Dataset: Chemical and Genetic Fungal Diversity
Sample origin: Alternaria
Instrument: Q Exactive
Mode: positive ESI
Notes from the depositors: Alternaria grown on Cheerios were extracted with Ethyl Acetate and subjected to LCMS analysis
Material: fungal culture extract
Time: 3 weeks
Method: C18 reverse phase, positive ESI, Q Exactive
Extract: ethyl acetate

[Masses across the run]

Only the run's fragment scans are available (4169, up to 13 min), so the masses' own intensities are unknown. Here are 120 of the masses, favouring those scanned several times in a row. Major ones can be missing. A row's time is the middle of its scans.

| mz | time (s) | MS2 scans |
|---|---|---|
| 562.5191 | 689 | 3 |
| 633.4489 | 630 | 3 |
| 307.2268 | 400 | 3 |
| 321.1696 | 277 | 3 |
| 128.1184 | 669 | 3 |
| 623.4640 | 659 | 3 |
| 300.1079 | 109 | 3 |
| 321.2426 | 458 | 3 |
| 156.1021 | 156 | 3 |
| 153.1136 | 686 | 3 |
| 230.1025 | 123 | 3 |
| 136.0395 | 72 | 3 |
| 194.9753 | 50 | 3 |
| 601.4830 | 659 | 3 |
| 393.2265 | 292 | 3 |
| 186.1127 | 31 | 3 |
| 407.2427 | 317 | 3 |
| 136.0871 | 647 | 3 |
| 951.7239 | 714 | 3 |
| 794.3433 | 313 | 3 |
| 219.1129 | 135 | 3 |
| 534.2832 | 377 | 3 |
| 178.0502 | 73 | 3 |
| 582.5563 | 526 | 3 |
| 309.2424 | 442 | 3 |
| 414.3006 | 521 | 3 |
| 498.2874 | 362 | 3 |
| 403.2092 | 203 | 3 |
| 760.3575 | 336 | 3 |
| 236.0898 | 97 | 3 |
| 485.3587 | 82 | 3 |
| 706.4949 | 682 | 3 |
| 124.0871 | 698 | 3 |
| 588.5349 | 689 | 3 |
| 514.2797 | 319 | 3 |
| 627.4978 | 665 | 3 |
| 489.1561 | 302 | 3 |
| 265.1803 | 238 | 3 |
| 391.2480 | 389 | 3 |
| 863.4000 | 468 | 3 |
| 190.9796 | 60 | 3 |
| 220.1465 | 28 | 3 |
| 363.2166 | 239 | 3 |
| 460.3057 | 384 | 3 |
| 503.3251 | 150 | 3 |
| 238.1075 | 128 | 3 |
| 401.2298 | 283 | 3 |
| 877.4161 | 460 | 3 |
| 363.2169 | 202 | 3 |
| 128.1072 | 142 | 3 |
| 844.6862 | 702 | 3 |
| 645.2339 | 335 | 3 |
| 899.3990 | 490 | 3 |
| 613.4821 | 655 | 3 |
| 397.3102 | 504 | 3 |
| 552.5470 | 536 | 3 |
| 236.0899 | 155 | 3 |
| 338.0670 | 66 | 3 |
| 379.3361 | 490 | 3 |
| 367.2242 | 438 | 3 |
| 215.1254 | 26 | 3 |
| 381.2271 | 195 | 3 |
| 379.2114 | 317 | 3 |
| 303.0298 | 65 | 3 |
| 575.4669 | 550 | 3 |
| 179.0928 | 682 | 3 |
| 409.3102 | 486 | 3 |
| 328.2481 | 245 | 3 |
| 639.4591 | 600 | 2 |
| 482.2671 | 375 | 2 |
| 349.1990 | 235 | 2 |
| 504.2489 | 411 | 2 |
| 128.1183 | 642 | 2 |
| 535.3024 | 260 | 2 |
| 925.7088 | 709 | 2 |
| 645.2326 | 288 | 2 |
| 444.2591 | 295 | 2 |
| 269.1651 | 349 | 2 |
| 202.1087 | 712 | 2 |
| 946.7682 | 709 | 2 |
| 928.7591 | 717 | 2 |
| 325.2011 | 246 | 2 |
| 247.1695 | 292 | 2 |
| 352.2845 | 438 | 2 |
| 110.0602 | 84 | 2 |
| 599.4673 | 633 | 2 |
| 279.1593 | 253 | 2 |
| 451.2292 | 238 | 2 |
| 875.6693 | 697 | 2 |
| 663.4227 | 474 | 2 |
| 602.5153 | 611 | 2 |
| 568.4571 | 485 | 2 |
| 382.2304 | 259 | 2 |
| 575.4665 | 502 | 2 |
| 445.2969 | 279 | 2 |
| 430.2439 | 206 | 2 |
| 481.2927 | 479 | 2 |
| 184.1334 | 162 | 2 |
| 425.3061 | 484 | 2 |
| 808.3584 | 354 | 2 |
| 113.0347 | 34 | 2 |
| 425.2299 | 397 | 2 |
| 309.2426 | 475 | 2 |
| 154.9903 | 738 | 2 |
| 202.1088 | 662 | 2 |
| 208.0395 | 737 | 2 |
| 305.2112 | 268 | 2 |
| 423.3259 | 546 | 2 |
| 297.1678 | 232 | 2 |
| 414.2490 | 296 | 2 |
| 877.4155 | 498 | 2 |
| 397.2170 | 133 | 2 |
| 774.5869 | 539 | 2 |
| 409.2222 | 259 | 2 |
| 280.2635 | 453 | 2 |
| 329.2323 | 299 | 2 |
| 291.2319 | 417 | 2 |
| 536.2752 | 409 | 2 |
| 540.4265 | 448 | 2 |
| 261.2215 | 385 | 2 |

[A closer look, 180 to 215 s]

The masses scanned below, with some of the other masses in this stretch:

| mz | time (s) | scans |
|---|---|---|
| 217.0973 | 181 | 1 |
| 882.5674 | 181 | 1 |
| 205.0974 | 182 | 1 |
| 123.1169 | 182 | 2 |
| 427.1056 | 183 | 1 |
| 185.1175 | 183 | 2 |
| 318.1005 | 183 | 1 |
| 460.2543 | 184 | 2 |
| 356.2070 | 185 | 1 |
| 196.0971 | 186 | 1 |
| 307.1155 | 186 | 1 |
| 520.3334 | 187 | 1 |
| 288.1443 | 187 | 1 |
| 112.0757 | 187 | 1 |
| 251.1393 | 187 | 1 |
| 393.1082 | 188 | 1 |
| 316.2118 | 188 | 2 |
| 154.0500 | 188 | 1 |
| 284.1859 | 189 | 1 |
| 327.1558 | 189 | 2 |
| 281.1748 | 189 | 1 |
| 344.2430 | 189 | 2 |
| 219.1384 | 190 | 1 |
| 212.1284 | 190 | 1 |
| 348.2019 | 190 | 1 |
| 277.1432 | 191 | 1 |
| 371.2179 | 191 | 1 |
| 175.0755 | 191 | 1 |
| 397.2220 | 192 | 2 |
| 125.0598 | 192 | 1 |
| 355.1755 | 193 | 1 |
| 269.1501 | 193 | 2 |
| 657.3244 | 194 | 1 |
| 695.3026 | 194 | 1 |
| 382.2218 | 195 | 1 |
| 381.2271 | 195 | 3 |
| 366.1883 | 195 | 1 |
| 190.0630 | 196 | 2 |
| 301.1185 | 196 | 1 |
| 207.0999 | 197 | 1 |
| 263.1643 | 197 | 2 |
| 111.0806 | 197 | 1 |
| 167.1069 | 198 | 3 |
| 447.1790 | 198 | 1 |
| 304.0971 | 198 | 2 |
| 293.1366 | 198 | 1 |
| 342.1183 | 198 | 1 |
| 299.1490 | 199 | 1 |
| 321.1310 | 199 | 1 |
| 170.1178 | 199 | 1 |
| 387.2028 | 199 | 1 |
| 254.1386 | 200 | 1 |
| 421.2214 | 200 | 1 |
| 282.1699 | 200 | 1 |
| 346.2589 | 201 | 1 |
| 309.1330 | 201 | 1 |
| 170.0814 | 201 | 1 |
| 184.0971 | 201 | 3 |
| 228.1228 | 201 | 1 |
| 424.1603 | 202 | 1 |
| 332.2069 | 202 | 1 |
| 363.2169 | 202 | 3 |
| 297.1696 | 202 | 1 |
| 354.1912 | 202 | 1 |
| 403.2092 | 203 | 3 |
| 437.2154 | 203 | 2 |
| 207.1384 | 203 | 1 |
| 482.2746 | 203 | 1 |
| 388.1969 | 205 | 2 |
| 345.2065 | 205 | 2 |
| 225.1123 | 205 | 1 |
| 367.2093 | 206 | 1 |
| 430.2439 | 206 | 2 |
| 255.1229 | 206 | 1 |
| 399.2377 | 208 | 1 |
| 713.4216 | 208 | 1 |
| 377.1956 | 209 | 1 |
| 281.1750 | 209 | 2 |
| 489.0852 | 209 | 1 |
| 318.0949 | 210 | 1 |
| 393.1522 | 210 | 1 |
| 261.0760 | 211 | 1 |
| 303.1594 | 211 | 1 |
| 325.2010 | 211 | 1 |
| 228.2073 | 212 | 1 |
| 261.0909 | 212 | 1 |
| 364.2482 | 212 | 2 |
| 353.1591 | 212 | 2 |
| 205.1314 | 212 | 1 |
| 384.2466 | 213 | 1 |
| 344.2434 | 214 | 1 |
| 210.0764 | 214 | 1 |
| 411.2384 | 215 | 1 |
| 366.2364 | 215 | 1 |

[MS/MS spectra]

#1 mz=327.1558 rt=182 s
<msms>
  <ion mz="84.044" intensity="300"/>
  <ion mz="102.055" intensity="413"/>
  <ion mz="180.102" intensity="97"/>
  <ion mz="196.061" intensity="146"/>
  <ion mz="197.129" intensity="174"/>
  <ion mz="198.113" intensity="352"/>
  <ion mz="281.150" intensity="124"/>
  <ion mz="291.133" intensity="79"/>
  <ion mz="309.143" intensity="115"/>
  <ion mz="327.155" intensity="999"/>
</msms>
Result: The ion is C15H23N2O6+.
Annotated peaks: 84.044 = C4H6NO+; 102.055 = C4H8NO2+; 180.102 = C10H14NO2+ loss of C5H9NO4; 196.061 = C9H10NO4+ loss of C6H13NO2; 197.129 = C10H17N2O2+ loss of C5H6O4; 198.113 = C10H16NO3+ loss of C5H7NO3; 281.150 = C14H21N2O4+ loss of CH2O2; 291.133 = C15H19N2O4+ loss of 2 H2O; 327.155 = precursor

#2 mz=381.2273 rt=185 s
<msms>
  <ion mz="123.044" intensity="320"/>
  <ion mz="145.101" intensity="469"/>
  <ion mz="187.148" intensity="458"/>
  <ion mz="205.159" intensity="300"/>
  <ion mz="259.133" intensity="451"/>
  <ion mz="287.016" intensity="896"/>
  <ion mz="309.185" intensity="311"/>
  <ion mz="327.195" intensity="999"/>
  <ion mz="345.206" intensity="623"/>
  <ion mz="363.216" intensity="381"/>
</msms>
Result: C21H33O6+; most likely C21H32O6 as [M+H]+. No structure assigned.
Annotated peaks: 123.044 = C7H7O2+; 145.101 = C11H13+; 187.148 = C14H19+ loss of C7H14O6; 205.159 = C14H21O+ loss of C7H12O5; 309.185 = C21H25O2+; 327.195 = C21H27O3+ loss of 3 H2O; 345.206 = C21H29O4+ loss of 2 H2O; 363.216 = C21H31O5+ loss of H2O

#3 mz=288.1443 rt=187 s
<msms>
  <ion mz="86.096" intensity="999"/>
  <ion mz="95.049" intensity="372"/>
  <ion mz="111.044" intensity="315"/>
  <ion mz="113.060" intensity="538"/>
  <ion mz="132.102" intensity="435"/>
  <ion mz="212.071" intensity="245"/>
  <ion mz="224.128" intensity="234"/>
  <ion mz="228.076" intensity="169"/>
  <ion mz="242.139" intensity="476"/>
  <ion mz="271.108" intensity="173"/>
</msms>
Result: C13H22NO6+; most likely C13H21NO6 as [M+H]+. No structure assigned. Likely class: Carboxylic acids and derivatives.
Annotated peaks: 86.096 = C5H12N+; 95.049 = C6H7O+ loss of C7H15NO5; 111.044 = C6H7O2+ loss of C7H15NO4; 113.060 = C6H9O2+ loss of C7H13NO4; 132.102 = C6H14NO2+ loss of C7H8O4; 224.128 = C12H18NO3+ loss of CH2O2 + H2O; 242.139 = C12H20NO4+ loss of CH2O2
Structure candidates for C13H21NO6 [M+H]+, most likely first: CC(C)CC(NC(=O)C1=CC(O)C(O)C(O)C1)C(=O)O (in silico) 0.19; CCC(C)C(NC(=O)C1=CC(O)C(O)C(O)C1)C(=O)O (in silico) 0.03; something else 0.78

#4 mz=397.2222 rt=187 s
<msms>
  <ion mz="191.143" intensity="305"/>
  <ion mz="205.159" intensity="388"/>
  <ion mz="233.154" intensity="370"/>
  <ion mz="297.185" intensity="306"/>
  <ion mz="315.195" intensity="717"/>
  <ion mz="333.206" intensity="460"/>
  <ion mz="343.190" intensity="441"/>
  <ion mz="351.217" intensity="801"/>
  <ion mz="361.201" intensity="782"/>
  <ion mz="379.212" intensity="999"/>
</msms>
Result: The ion is C21H33O7+. Likely class: Prenol lipids.
Annotated peaks: 191.143 = C13H19O+; 205.159 = C14H21O+ loss of C7H12O6; 233.154 = C15H21O2+ loss of C6H12O5; 297.185 = C20H25O2+; 315.195 = C20H27O3+; 333.206 = C20H29O4+ loss of CH2O2 + H2O; 343.190 = C21H27O4+ loss of 3 H2O; 351.217 = C20H31O5+ loss of CH2O2; 361.201 = C21H29O5+ loss of 2 H2O; 379.212 = C21H31O6+ loss of H2O

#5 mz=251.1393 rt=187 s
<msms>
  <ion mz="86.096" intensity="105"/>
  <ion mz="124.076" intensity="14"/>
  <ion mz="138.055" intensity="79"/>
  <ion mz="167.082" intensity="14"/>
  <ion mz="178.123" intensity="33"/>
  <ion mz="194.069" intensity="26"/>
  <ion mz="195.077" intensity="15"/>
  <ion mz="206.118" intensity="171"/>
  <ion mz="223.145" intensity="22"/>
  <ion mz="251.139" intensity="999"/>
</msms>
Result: The ion is C13H19N2O3+.
Annotated peaks: 86.096 = C5H12N+ loss of C8H7NO3; 124.076 = C7H10NO+ loss of C6H9NO2; 138.055 = C7H8NO2+ loss of C6H11NO; 167.082 = C8H11N2O2+ loss of C5H8O; 178.123 = C11H16NO+ loss of C2H3NO2; 194.069 = C9H10N2O3+•; 195.077 = C9H11N2O3+ loss of C4H8; 206.118 = C12H16NO2+ loss of CH3NO; 223.145 = C12H19N2O2+ loss of CO; 251.139 = precursor

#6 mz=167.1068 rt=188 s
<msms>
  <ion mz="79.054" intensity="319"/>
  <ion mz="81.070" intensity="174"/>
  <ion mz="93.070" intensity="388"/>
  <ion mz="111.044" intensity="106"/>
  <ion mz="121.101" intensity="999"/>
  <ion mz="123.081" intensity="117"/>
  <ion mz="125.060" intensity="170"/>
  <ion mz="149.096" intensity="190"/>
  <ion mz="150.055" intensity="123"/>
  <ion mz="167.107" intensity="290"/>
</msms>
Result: The ion is C10H15O2+. Possibly formed in the source.
Annotated peaks: 79.054 = C6H7+ loss of C4H8O2; 81.070 = C6H9+ loss of C4H6O2; 93.070 = C7H9+ loss of C3H6O2; 111.044 = C6H7O2+ loss of C4H8; 123.081 = C8H11O+ loss of C2H4O; 125.060 = C7H9O2+ loss of C3H6; 149.096 = C10H13O+ loss of H2O; 167.107 = precursor

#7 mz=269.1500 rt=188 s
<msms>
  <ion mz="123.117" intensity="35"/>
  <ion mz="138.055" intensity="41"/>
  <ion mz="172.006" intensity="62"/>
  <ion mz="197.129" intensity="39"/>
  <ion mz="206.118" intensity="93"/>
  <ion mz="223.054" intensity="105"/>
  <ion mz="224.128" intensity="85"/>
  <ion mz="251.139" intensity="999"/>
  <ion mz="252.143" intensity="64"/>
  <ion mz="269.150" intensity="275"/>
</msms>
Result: C13H21N2O4+; most likely C13H20N2O4 as [M+H]+. No structure assigned.
Annotated peaks: 138.055 = C7H8NO2+ loss of C6H13NO2; 206.118 = C12H16NO2+ loss of CH5NO2; 224.128 = C12H18NO3+ loss of CH3NO; 251.139 = C13H19N2O3+ loss of H2O; 269.150 = precursor

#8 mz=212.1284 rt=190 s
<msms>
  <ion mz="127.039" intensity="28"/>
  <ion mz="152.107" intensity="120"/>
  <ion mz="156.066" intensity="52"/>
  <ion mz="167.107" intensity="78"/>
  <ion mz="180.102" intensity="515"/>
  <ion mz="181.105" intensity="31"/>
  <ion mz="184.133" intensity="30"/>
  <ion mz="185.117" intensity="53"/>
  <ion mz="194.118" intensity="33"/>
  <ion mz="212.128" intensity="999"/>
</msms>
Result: The ion is C11H18NO3+.
Annotated peaks: 127.039 = C6H7O3+ loss of C5H11N; 152.107 = C9H14NO+ loss of C2H4O2; 156.066 = C7H10NO3+ loss of C4H8; 167.107 = C10H15O2+ loss of CH3NO; 180.102 = C10H14NO2+ loss of CH4O; 184.133 = C10H18NO2+ loss of CO; 185.117 = C10H17O3+ loss of HCN; 194.118 = C11H16NO2+ loss of H2O; 212.128 = precursor

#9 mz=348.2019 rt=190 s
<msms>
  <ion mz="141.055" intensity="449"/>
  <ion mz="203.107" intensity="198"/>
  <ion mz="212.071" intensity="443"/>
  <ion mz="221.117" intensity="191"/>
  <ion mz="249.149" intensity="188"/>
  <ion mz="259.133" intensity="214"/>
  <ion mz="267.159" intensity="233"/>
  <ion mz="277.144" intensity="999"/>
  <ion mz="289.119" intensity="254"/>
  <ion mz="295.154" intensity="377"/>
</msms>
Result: C16H30NO7+; most likely C16H26O7 as [M+NH4]+. No structure assigned.
Annotated peaks: 141.055 = C7H9O3+; 203.107 = C13H15O2+; 221.117 = C13H17O3+; 249.149 = C15H21O3+; 259.133 = C16H19O3+; 267.159 = C15H23O4+; 277.144 = C16H21O4+; 295.154 = C16H23O5+ loss of 2 H2O + NH3

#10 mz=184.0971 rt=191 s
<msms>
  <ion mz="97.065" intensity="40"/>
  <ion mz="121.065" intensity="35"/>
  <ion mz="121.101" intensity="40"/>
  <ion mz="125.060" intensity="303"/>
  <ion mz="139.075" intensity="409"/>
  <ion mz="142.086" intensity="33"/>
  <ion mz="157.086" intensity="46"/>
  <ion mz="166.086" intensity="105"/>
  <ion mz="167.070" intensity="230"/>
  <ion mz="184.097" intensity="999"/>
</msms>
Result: C9H14NO3+; most likely C9H13NO3 as [M+H]+. No structure assigned.
Annotated peaks: 97.065 = C6H9O+ loss of C3H5NO2; 121.065 = C8H9O+ loss of CH5NO2; 125.060 = C7H9O2+ loss of C2H5NO; 139.075 = C8H11O2+ loss of CH3NO; 142.086 = C7H12NO2+ loss of C2H2O; 157.086 = C8H13O3+ loss of HCN; 166.086 = C9H12NO2+ loss of H2O; 167.070 = C9H11O3+ loss of NH3; 184.097 = precursor
Structure candidates for C9H13NO3 [M+H]+, most likely first: 3-Aipta, CC(=O)C1=C(O)C(C(C)C)NC1=O 0.15; something else 0.85

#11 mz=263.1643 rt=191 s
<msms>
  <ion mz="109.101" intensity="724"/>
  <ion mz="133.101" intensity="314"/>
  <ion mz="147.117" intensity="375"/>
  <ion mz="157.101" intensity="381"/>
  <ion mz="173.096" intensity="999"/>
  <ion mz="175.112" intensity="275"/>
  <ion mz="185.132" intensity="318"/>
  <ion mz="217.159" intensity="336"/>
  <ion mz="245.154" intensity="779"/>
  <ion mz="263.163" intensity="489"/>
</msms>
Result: The ion is C16H23O3+.
Annotated peaks: 109.101 = C8H13+ loss of C8H10O3; 133.101 = C10H13+ loss of C6H10O3; 147.117 = C11H15+ loss of C5H8O3; 157.101 = C12H13+ loss of C4H10O3; 173.096 = C12H13O+ loss of C4H10O2; 175.112 = C12H15O+ loss of C4H8O2; 185.132 = C14H17+ loss of C2H6O3; 217.159 = C15H21O+ loss of CH2O2; 245.154 = C16H21O2+ loss of H2O; 263.163 = precursor

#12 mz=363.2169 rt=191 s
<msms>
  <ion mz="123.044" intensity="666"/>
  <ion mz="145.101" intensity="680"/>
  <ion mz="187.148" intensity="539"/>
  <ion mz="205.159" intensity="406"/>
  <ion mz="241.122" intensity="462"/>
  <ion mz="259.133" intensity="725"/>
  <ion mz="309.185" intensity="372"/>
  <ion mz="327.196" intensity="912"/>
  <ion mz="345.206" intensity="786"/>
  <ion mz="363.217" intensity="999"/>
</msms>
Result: The ion is C21H31O5+.
Annotated peaks: 123.044 = C7H7O2+; 145.101 = C11H13+; 187.148 = C14H19+ loss of C7H12O5; 205.159 = C14H21O+ loss of C7H10O4; 259.133 = C16H19O3+ loss of C5H12O2; 309.185 = C21H25O2+ loss of 3 H2O; 327.196 = C21H27O3+ loss of 2 H2O; 345.206 = C21H29O4+ loss of H2O; 363.217 = precursor

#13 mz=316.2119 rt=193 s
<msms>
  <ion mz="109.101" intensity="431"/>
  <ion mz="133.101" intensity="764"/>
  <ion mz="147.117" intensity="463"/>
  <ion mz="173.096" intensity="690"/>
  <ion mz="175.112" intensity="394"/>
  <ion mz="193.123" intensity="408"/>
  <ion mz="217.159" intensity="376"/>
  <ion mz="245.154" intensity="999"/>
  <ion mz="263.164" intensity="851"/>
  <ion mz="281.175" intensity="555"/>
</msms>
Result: C16H30NO5+; most likely C16H26O5 as [M+NH4]+. No structure assigned.
Annotated peaks: 109.101 = C8H13+; 133.101 = C10H13+; 147.117 = C11H15+; 173.096 = C12H13O+; 217.159 = C15H21O+; 245.154 = C16H21O2+; 263.164 = C16H23O3+ loss of 2 H2O + NH3; 281.175 = C16H25O4+ loss of H2O + NH3

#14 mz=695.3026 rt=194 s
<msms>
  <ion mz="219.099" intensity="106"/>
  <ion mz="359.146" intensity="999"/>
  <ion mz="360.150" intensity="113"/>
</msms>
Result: Ion formula probably C36H48NaO12+. Another ion of the same compound would help confirm this.
Annotated peaks: 219.099 = C11H16NaO3+; 359.146 = C18H24NaO6+

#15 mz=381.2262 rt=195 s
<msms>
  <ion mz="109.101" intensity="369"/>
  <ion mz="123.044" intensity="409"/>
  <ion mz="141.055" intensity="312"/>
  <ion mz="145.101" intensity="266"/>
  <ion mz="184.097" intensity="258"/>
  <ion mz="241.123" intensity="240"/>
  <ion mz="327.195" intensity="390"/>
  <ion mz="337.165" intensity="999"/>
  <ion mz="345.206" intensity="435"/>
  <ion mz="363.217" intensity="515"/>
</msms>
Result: C21H33O6+; most likely C21H32O6 as [M+H]+. No structure assigned.
Annotated peaks: 109.101 = C8H13+; 123.044 = C7H7O2+; 141.055 = C7H9O3+; 145.101 = C11H13+; 327.195 = C21H27O3+ loss of 3 H2O; 337.165 = C18H25O6+ loss of C3H8; 345.206 = C21H29O4+ loss of 2 H2O; 363.217 = C21H31O5+ loss of H2O

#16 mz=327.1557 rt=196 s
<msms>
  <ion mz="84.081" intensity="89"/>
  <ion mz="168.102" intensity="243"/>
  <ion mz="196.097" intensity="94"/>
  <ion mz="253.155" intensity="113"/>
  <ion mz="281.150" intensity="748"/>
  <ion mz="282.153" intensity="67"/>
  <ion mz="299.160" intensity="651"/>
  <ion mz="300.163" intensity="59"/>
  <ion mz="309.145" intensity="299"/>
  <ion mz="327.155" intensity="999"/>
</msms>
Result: The ion is C15H23N2O6+.
Annotated peaks: 84.081 = C5H10N+; 168.102 = C9H14NO2+ loss of C6H9NO4; 196.097 = C10H14NO3+ loss of C5H9NO3; 253.155 = C13H21N2O3+ loss of C2H2O3; 281.150 = C14H21N2O4+ loss of CH2O2; 299.160 = C14H23N2O5+ loss of CO; 309.145 = C15H21N2O5+ loss of H2O; 327.155 = precursor

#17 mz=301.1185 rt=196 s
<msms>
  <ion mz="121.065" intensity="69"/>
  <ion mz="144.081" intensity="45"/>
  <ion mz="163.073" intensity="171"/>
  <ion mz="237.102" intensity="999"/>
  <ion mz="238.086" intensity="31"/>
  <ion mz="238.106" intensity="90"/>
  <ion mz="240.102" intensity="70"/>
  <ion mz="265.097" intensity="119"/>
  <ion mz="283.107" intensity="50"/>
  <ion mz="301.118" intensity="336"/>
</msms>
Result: C16H17N2O4+; most likely C16H16N2O4 as [M+H]+. No structure assigned.
Annotated peaks: 121.065 = C8H9O+ loss of C8H8N2O3; 144.081 = C10H10N+ loss of C6H7NO4; 237.102 = C15H13N2O+ loss of CH2O2 + H2O; 240.102 = C15H14NO2+ loss of CH3NO2; 265.097 = C16H13N2O2+ loss of 2 H2O; 283.107 = C16H15N2O3+ loss of H2O; 301.118 = precursor

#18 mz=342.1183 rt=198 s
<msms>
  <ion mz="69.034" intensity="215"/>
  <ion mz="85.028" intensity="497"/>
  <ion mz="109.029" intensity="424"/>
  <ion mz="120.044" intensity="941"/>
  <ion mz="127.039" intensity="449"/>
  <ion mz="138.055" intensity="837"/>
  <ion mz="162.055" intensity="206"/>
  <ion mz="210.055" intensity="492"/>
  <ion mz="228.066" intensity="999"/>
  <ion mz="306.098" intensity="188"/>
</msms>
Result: C15H20NO8+; most likely C15H19NO8 as [M+H]+. No structure assigned. Likely class: Benzene and substituted derivatives.
Annotated peaks: 69.034 = C4H5O+; 85.028 = C4H5O2+; 109.029 = C6H5O2+; 120.044 = C7H6NO+; 127.039 = C6H7O3+; 138.055 = C7H8NO2+; 162.055 = C9H8NO2+ loss of C6H12O6; 210.055 = C13H8NO2+; 228.066 = C13H10NO3+; 306.098 = C15H16NO6+ loss of 2 H2O
Structure candidates for C15H19NO8 [M+H]+, most likely first: CC(=O)OCC1OC(Nc2ccccc2C(=O)O)C(O)C(O)C1O (in silico) 0.18; something else 0.82

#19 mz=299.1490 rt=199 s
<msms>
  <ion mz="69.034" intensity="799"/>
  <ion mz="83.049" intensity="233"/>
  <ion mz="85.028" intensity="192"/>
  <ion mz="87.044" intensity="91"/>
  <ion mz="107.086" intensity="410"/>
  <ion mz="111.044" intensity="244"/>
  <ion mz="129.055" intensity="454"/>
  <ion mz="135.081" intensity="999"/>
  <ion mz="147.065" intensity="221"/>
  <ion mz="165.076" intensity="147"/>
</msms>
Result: C15H23O6+; most likely C15H22O6 as [M+H]+. No structure assigned.
Annotated peaks: 69.034 = C4H5O+; 83.049 = C5H7O+; 85.028 = C4H5O2+; 87.044 = C4H7O2+; 107.086 = C8H11+ loss of C7H12O6; 111.044 = C6H7O2+ loss of C9H16O4; 129.055 = C6H9O3+ loss of C9H14O3; 135.081 = C9H11O+ loss of C6H12O5; 147.065 = C6H11O4+ loss of C9H12O2; 165.076 = C6H13O5+ loss of C9H10O
Structure candidates for C15H22O6 [M+H]+, most likely first: Cc1ccc(C2OCC(O)C(C(O)C(O)CO)O2)cc1C 0.14; Cc1ccc(C2OC(CO)C(O)C(C(O)CO)O2)cc1C 0.11; Cc1ccc(C2OCC(O)C(C(O)C(O)CO)O2)c(C)c1 0.05; something else 0.70

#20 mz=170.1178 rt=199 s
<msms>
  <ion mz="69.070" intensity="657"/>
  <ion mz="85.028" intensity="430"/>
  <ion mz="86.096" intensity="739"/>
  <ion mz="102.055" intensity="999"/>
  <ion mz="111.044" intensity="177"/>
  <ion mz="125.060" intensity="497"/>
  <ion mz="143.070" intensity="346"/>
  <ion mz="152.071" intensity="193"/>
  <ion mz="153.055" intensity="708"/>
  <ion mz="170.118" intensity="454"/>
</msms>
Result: The ion is C9H16NO2+.
Annotated peaks: 69.070 = C5H9+ loss of C4H7NO2; 85.028 = C4H5O2+ loss of C5H11N; 86.096 = C5H12N+ loss of C4H4O2; 102.055 = C4H8NO2+ loss of C5H8; 111.044 = C6H7O2+ loss of C3H9N; 125.060 = C7H9O2+ loss of C2H7N; 170.118 = precursor

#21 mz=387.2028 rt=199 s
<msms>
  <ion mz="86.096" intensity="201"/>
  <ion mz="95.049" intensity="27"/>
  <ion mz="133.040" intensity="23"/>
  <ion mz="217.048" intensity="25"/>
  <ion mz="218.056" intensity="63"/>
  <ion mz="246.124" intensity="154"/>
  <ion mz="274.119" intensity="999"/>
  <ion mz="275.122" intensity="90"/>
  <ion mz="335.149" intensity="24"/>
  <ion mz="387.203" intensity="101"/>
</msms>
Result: C20H27N4O4+; most likely C20H26N4O4 as [M+H]+. No structure assigned. Likely class: Carboxylic acids and derivatives.
Annotated peaks: 86.096 = C5H12N+; 218.056 = C10H8N3O3+ loss of C10H19NO; 246.124 = C13H16N3O2+ loss of C7H11NO2; 274.119 = C14H16N3O3+ loss of C6H11NO; 387.203 = precursor
Structure candidates for C20H26N4O4 [M+H]+, most likely first: CC(C)CC1NC(=O)N(c2cccc(N3C(=O)NC(CC(C)C)C3=O)c2)C1=O 0.29; something else 0.71

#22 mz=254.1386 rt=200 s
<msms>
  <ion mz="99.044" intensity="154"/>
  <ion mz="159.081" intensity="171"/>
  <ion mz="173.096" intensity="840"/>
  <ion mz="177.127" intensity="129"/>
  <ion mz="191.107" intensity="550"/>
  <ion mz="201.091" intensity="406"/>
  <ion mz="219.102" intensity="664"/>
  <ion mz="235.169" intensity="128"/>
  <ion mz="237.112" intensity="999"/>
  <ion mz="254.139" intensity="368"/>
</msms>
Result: The ion is C13H20NO4+.
Annotated peaks: 99.044 = C5H7O2+ loss of C8H13NO2; 159.081 = C11H11O+; 173.096 = C12H13O+; 177.127 = C12H17O+ loss of CH3NO3; 191.107 = C12H15O2+ loss of CH5NO2; 201.091 = C13H13O2+ loss of 2 H2O + NH3; 219.102 = C13H15O3+ loss of H2O + NH3; 237.112 = C13H17O4+ loss of NH3; 254.139 = precursor

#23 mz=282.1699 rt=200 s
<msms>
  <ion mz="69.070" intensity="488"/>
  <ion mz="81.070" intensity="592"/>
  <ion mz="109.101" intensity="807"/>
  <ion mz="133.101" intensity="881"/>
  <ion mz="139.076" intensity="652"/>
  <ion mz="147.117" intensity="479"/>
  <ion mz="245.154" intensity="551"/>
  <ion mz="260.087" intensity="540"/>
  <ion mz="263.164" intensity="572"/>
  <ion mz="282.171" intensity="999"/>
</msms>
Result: The ion is C15H24NO4+.
Annotated peaks: 69.070 = C5H9+; 81.070 = C6H9+; 109.101 = C8H13+ loss of C7H11NO4; 133.101 = C10H13+ loss of C5H11NO4; 139.076 = C8H11O2+ loss of C7H13NO2; 147.117 = C11H15+ loss of C4H9NO4; 282.171 = precursor

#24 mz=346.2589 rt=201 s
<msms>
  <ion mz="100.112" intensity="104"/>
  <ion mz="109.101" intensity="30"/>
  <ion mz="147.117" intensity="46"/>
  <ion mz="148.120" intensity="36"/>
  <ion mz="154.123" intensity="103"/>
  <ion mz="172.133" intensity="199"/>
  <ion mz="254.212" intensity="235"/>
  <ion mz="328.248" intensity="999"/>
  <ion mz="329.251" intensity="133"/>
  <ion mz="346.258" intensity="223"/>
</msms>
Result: C18H36NO5+; most likely C18H35NO5 as [M+H]+. No structure assigned.
Annotated peaks: 100.112 = C6H14N+; 147.117 = C11H15+; 154.123 = C9H16NO+ loss of C9H20O4; 172.133 = C9H18NO2+ loss of C9H18O3; 254.212 = C15H28NO2+ loss of C3H8O3; 328.248 = C18H34NO4+ loss of H2O; 346.258 = precursor

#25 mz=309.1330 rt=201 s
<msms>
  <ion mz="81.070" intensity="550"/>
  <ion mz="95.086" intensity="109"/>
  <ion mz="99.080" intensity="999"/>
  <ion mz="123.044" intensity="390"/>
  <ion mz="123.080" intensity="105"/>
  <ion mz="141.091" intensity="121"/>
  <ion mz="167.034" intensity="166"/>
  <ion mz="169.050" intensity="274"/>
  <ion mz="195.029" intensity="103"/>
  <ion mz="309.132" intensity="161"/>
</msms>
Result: Tentatively 11-Hydroxycurvularin, CC1CCCC(O)CC(=O)c2c(O)cc(O)cc2CC(=O)O1 (C16H20O6, [M+H]+).
Annotated peaks: 81.070 = C6H9+; 95.086 = C7H11+; 99.080 = C6H11O+; 123.044 = C7H7O2+ loss of C9H14O4; 123.080 = C8H11O+ loss of C8H10O5; 141.091 = C8H13O2+ loss of C8H8O4; 167.034 = C8H7O4+ loss of C8H14O2; 169.050 = C8H9O4+ loss of C8H12O2; 195.029 = C9H7O5+ loss of C7H14O; 309.132 = precursor
Structure candidates for C16H20O6 [M+H]+, most likely first: 11-Hydroxycurvularin, CC1CCCC(O)CC(=O)c2c(O)cc(O)cc2CC(=O)O1 0.67; Curvulone C, CC1CCCC(CC(=O)c2c(O)cc(O)cc2CC(=O)O)O1 0.09; Sumalactone D, CC(O)C1CCCCC(=O)c2c(O)cc(O)cc2CC(=O)O1 0.04; something else 0.20

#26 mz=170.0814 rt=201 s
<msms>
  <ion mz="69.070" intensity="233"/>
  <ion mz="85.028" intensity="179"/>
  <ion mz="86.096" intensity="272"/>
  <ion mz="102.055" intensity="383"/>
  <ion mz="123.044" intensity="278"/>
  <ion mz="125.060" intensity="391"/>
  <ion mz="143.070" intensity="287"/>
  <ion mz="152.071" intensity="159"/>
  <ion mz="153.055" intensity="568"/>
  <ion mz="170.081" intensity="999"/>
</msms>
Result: The ion is C8H12NO3+.
Annotated peaks: 69.070 = C5H9+ loss of C3H3NO3; 85.028 = C4H5O2+ loss of C4H7NO; 86.096 = C5H12N+ loss of C3O3; 102.055 = C4H8NO2+ loss of C4H4O; 123.044 = C7H7O2+ loss of CH5NO; 125.060 = C7H9O2+ loss of CH3NO; 143.070 = C7H11O3+ loss of HCN; 152.071 = C8H10NO2+ loss of H2O; 153.055 = C8H9O3+ loss of NH3; 170.081 = precursor

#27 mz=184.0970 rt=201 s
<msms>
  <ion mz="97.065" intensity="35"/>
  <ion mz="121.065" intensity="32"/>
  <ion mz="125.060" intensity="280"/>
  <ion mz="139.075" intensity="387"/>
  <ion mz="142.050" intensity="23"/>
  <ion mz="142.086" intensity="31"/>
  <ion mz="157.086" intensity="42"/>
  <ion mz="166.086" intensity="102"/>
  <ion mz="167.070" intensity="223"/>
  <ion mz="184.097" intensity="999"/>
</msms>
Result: The ion is C9H14NO3+.
Annotated peaks: 97.065 = C6H9O+ loss of C3H5NO2; 121.065 = C8H9O+ loss of CH5NO2; 125.060 = C7H9O2+ loss of C2H5NO; 139.075 = C8H11O2+ loss of CH3NO; 142.050 = C6H8NO3+ loss of C3H6; 142.086 = C7H12NO2+ loss of C2H2O; 157.086 = C8H13O3+ loss of HCN; 166.086 = C9H12NO2+ loss of H2O; 167.070 = C9H11O3+ loss of NH3; 184.097 = precursor

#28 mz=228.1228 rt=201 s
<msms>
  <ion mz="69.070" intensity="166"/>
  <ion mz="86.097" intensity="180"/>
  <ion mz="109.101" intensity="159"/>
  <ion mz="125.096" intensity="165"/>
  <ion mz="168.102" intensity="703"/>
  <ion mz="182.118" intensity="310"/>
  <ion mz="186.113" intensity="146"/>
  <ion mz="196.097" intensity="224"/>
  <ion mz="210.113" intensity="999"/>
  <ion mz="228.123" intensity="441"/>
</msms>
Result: The ion is C11H18NO4+.
Annotated peaks: 69.070 = C5H9+ loss of C6H9NO4; 86.097 = C5H12N+ loss of C6H6O4; 109.101 = C8H13+ loss of C3H5NO4; 125.096 = C8H13O+ loss of C3H5NO3; 168.102 = C9H14NO2+ loss of C2H4O2; 182.118 = C10H16NO2+ loss of CH2O2; 186.113 = C9H16NO3+ loss of C2H2O; 196.097 = C10H14NO3+ loss of CH4O; 210.113 = C11H16NO3+ loss of H2O; 228.123 = precursor

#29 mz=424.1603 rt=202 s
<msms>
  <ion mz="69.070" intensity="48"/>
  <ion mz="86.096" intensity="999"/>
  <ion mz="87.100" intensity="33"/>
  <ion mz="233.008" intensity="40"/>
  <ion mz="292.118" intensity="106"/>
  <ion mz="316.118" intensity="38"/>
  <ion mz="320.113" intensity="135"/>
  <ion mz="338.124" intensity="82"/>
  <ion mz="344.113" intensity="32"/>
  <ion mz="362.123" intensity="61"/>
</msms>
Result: C20H26NO9+; most likely C20H25NO9 as [M+H]+. No structure assigned.
Annotated peaks: 69.070 = C5H9+; 86.096 = C5H12N+; 292.118 = C15H18NO5+ loss of C5H8O4; 320.113 = C16H18NO6+ loss of C4H8O3; 338.124 = C16H20NO7+ loss of C4H6O2; 362.123 = C18H20NO7+ loss of C2H6O2

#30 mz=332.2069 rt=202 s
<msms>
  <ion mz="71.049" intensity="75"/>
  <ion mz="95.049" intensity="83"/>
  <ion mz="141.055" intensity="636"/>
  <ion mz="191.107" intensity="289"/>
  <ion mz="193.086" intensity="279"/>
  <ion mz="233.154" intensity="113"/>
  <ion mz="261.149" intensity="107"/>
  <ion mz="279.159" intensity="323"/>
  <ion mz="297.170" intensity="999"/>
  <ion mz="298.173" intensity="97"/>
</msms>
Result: C16H30NO6+; most likely C16H26O6 as [M+NH4]+. No structure assigned.
Annotated peaks: 71.049 = C4H7O+; 95.049 = C6H7O+; 141.055 = C7H9O3+ loss of C9H21NO3; 233.154 = C15H21O2+; 261.149 = C16H21O3+; 279.159 = C16H23O4+ loss of 2 H2O + NH3; 297.170 = C16H25O5+ loss of H2O + NH3

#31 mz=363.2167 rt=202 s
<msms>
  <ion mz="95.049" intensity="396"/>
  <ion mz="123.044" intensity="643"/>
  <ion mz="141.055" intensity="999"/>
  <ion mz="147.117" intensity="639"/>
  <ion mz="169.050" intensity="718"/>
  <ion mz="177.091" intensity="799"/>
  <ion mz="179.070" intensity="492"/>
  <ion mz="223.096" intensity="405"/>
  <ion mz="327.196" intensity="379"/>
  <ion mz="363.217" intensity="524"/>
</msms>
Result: The ion is C21H31O5+.
Annotated peaks: 95.049 = C6H7O+; 123.044 = C7H7O2+; 141.055 = C7H9O3+; 147.117 = C11H15+; 169.050 = C8H9O4+ loss of C13H22O; 177.091 = C11H13O2+ loss of C10H18O3; 179.070 = C10H11O3+ loss of C11H20O2; 223.096 = C12H15O4+ loss of C9H16O; 327.196 = C21H27O3+ loss of 2 H2O; 363.217 = precursor

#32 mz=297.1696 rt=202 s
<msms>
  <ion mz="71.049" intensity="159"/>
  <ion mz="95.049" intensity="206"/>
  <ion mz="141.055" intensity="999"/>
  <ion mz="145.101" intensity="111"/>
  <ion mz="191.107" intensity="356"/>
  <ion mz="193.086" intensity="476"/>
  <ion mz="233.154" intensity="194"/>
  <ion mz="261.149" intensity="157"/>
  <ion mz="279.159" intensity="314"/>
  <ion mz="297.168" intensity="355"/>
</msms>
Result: The ion is C16H25O5+.
Annotated peaks: 71.049 = C4H7O+; 95.049 = C6H7O+; 141.055 = C7H9O3+ loss of C9H16O2; 145.101 = C11H13+ loss of C5H12O5; 191.107 = C12H15O2+ loss of C4H10O3; 193.086 = C11H13O3+ loss of C5H12O2; 233.154 = C15H21O2+ loss of CH2O2 + H2O; 261.149 = C16H21O3+ loss of 2 H2O; 279.159 = C16H23O4+ loss of H2O; 297.168 = precursor

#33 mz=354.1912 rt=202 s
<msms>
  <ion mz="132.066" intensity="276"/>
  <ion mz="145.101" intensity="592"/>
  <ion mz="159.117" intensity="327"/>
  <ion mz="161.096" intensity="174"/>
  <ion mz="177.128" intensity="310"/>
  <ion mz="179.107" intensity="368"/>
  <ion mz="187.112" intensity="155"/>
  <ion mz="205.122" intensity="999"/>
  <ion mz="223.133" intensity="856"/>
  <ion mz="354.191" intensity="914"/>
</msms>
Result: The ion is C18H28NO6+.
Annotated peaks: 132.066 = C5H10NO3+; 145.101 = C11H13+; 159.117 = C12H15+ loss of C6H13NO6; 161.096 = C11H13O+ loss of C7H15NO5; 177.128 = C12H17O+ loss of C6H11NO5; 179.107 = C11H15O2+ loss of C7H13NO4; 187.112 = C13H15O+ loss of C5H13NO5; 205.122 = C13H17O2+ loss of C5H11NO4; 223.133 = C13H19O3+ loss of C5H9NO3; 354.191 = precursor

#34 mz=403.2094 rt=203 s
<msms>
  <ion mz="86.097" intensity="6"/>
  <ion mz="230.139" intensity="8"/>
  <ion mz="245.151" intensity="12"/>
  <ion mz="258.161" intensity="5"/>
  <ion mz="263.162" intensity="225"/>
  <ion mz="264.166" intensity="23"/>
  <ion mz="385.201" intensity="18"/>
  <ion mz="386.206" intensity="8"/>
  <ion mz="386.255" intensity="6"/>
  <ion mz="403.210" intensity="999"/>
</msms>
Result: C21H32NaO6+; most likely C21H32O6 as [M+Na]+. No structure assigned.
Annotated peaks: 245.151 = C14H22NaO2+ loss of C7H10O4; 263.162 = C14H24NaO3+ loss of C7H8O3; 403.210 = precursor

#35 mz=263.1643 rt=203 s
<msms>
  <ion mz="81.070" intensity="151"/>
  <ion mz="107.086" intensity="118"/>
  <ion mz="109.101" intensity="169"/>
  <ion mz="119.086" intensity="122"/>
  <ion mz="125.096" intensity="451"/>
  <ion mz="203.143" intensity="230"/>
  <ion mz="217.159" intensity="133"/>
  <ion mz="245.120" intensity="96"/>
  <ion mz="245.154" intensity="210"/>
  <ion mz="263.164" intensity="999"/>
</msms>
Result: The ion is C16H23O3+.
Annotated peaks: 81.070 = C6H9+ loss of C10H14O3; 107.086 = C8H11+ loss of C8H12O3; 109.101 = C8H13+ loss of C8H10O3; 119.086 = C9H11+ loss of C7H12O3; 125.096 = C8H13O+ loss of C8H10O2; 203.143 = C14H19O+ loss of C2H4O2; 217.159 = C15H21O+ loss of CH2O2; 245.154 = C16H21O2+ loss of H2O; 263.164 = precursor

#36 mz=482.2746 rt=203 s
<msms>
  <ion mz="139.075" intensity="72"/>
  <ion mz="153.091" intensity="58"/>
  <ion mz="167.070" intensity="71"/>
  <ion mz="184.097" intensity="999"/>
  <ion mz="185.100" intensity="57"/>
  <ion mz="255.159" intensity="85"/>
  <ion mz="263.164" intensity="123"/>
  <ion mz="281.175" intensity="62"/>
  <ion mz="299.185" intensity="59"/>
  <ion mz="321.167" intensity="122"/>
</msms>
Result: Formula candidates: C25H40NO8+, score 0.79. Assuming C25H40NO8+: fragment formulas: 299.185 C16H27O5+, 281.175 C16H25O4+, 263.164 C16H23O3+, 255.159 C14H23O4+, 184.097 C9H14NO3+, 167.070 C9H11O3+, 153.091 C9H13O2+, 139.075 C8H11O2+.

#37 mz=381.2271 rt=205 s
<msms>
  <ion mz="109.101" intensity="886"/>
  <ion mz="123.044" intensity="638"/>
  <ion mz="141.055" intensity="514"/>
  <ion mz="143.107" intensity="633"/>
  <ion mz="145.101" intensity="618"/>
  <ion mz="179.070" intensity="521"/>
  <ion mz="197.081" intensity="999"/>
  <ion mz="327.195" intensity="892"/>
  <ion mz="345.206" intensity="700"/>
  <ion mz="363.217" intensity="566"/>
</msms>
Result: The ion is C21H33O6+.
Annotated peaks: 109.101 = C8H13+; 123.044 = C7H7O2+; 141.055 = C7H9O3+; 143.107 = C8H15O2+; 145.101 = C11H13+; 179.070 = C10H11O3+; 197.081 = C10H13O4+ loss of C11H20O2; 327.195 = C21H27O3+ loss of 3 H2O; 345.206 = C21H29O4+ loss of 2 H2O; 363.217 = C21H31O5+ loss of H2O

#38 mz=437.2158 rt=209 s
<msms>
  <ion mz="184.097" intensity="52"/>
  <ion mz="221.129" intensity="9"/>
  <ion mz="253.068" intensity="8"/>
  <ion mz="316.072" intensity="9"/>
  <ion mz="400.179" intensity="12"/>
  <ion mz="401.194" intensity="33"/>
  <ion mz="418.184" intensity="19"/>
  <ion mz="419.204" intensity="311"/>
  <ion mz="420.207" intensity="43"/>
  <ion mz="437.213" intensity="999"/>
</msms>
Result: C21H34NaO8+; most likely C21H34O8 as [M+Na]+. No structure assigned.
Annotated peaks: 419.204 = C21H32NaO7+ loss of H2O; 437.213 = precursor

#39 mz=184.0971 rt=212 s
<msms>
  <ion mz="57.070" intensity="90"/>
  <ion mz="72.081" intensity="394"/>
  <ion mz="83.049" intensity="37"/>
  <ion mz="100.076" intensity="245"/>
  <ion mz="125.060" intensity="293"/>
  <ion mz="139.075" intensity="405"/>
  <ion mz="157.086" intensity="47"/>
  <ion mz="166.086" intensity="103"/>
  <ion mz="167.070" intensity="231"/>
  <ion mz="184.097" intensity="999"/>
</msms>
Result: The ion is C9H14NO3+.
Annotated peaks: 57.070 = C4H9+ loss of C5H5NO3; 72.081 = C4H10N+ loss of C5H4O3; 83.049 = C5H7O+ loss of C4H7NO2; 100.076 = C5H10NO+ loss of C4H4O2; 125.060 = C7H9O2+ loss of C2H5NO; 139.075 = C8H11O2+ loss of CH3NO; 157.086 = C8H13O3+ loss of HCN; 166.086 = C9H12NO2+ loss of H2O; 167.070 = C9H11O3+ loss of NH3; 184.097 = precursor

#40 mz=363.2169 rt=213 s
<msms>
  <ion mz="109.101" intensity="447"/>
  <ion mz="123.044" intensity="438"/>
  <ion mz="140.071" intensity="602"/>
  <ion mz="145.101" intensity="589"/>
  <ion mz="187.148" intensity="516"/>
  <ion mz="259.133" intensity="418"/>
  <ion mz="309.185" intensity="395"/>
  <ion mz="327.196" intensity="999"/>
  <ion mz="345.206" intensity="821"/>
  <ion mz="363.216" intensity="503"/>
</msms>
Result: C21H31O5+; most likely C21H30O5 as [M+H]+. No structure assigned.
Annotated peaks: 109.101 = C8H13+; 123.044 = C7H7O2+; 145.101 = C11H13+; 187.148 = C14H19+ loss of C7H12O5; 259.133 = C16H19O3+ loss of C5H12O2; 309.185 = C21H25O2+ loss of 3 H2O; 327.196 = C21H27O3+ loss of 2 H2O; 345.206 = C21H29O4+ loss of H2O; 363.216 = precursor

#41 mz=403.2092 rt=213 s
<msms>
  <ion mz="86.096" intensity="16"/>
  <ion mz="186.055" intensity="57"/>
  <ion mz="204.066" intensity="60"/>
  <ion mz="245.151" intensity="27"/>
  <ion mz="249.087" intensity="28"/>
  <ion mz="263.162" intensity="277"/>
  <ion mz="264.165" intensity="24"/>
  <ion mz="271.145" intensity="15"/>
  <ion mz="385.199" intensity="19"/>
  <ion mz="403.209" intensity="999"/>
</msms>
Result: C21H32NaO6+; most likely C21H32O6 as [M+Na]+. No structure assigned. A better scan would help confirm this.
Annotated peaks: 245.151 = C14H22NaO2+ loss of C7H10O4; 263.162 = C14H24NaO3+ loss of C7H8O3; 385.199 = C21H30NaO5+ loss of H2O; 403.209 = precursor
Structure candidates for C21H32O6 [M+Na]+, most likely first: Tricycloalterfurene C, CC(=CC1CC2(C)OC3=C(CC2O1)C(=O)CCC3O)CCC(O)C(C)(C)O 0.11; Tricycloalterfurene D, CC(=CC1CC2(C)OC3=C(CC2O1)C(=O)C(O)CC3)CCC(O)C(C)(C)O 0.11; CC1CC(=O)C2=C(O1)OC1(C)CCC3(O)C(C)(C)C(O)CC(O)C3(C)C1C2 0.05; something else 0.73

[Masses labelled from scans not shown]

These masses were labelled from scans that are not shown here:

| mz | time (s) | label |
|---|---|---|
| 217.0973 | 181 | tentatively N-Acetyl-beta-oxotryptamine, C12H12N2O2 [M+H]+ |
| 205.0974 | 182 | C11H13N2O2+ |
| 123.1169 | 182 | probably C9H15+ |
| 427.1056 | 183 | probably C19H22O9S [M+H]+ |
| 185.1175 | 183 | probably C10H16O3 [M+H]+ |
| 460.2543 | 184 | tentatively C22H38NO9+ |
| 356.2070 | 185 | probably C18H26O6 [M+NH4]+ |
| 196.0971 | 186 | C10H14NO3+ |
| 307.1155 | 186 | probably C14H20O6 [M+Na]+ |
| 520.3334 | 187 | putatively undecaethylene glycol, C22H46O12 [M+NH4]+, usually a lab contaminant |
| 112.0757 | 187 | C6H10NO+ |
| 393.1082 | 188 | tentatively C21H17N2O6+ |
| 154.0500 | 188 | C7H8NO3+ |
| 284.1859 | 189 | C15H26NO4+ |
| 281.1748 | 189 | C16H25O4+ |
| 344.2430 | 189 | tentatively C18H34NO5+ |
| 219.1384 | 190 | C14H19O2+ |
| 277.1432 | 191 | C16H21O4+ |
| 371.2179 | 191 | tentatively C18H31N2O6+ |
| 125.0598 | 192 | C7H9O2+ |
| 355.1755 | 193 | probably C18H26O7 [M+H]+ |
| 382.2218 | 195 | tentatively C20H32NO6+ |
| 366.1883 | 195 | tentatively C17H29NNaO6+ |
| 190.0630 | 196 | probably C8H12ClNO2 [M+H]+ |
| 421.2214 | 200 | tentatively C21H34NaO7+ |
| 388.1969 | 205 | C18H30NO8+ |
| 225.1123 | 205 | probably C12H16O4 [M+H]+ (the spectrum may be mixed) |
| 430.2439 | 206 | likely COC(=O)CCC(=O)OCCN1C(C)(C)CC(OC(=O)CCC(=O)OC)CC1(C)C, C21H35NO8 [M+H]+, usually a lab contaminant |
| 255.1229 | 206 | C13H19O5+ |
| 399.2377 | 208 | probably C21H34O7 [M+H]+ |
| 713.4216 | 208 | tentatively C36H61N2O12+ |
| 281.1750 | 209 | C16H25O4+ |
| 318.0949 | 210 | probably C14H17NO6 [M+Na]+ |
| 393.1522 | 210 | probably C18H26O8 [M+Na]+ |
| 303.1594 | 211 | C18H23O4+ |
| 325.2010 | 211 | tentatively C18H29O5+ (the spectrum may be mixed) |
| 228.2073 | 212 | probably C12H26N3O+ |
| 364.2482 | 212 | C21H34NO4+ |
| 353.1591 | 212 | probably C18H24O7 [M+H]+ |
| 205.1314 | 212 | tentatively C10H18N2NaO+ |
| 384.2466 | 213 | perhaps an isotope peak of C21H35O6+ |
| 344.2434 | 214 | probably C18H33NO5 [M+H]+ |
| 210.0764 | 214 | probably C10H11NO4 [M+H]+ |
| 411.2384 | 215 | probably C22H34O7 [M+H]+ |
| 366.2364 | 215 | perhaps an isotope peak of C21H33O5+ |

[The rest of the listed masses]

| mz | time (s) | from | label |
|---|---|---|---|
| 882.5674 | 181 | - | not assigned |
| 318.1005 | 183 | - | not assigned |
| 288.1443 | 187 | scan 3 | probably C13H21NO6 [M+H]+ |
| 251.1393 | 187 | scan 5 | C13H19N2O3+ |
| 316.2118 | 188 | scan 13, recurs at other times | probably C16H26O5 [M+NH4]+ (perhaps background, or a peak's tail) |
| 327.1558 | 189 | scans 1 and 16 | C15H23N2O6+ |
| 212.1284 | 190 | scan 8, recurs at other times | C11H18NO3+ (perhaps background, or a peak's tail) |
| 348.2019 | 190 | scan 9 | probably C16H26O7 [M+NH4]+ |
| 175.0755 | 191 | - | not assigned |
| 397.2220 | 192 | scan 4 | C21H33O7+ |
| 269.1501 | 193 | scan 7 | probably C13H20N2O4 [M+H]+ |
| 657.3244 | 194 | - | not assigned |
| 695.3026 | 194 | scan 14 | tentatively C36H48NaO12+ |
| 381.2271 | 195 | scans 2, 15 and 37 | probably C21H32O6 [M+H]+ |
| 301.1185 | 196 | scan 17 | probably C16H16N2O4 [M+H]+ |
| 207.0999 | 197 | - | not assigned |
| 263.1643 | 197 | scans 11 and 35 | C16H23O3+ |
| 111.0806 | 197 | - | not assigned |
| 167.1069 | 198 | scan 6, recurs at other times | C10H15O2+ (perhaps background, or a peak's tail) |
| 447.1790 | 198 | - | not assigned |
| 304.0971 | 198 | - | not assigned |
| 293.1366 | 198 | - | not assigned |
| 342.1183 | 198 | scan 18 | probably C15H19NO8 [M+H]+ |
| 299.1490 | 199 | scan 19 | probably C15H22O6 [M+H]+ |
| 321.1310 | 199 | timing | probably [M+Na]+ of the molecule that gives 299.1490 (C15H22O6) |
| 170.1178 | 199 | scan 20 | C9H16NO2+ |
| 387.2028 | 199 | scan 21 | probably C20H26N4O4 [M+H]+ |
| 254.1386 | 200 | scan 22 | C13H20NO4+ |
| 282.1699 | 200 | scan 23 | C15H24NO4+ |
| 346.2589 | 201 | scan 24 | probably C18H35NO5 [M+H]+ |
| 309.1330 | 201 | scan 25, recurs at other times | tentatively 11-Hydroxycurvularin, C16H20O6 [M+H]+ (perhaps background, or a peak's tail) |
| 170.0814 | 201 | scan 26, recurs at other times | C8H12NO3+ (perhaps background, or a peak's tail) |
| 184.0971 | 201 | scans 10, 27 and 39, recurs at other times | probably C9H13NO3 [M+H]+ (perhaps background, or a peak's tail) |
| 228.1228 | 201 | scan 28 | C11H18NO4+ |
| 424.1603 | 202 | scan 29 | probably C20H25NO9 [M+H]+ |
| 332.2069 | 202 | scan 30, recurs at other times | probably C16H26O6 [M+NH4]+ (perhaps background, or a peak's tail) |
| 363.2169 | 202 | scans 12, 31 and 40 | probably C21H30O5 [M+H]+ |
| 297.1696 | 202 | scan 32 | C16H25O5+ |
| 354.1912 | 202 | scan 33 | C18H28NO6+ |
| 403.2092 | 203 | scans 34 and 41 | probably C21H32O6 [M+Na]+ |
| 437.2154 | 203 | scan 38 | probably C21H34O8 [M+Na]+ |
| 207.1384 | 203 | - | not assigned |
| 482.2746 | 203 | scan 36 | not assigned |
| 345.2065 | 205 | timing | probably [M+H-H2O]+ of the molecule that gives 363.2169 (C21H30O5) |
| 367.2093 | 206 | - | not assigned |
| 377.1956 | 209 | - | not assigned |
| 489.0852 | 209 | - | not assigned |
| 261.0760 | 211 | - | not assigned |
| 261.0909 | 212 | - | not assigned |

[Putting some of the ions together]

- At 199 s, 2 masses probably come from one molecule, C15H22O6: 299.1490 [M+H]+ and 321.1310 [M+Na]+.
- At 202 s, 2 masses probably come from one molecule, C21H30O5: 363.2169 [M+H]+ and 345.2065 [M+H-H2O]+.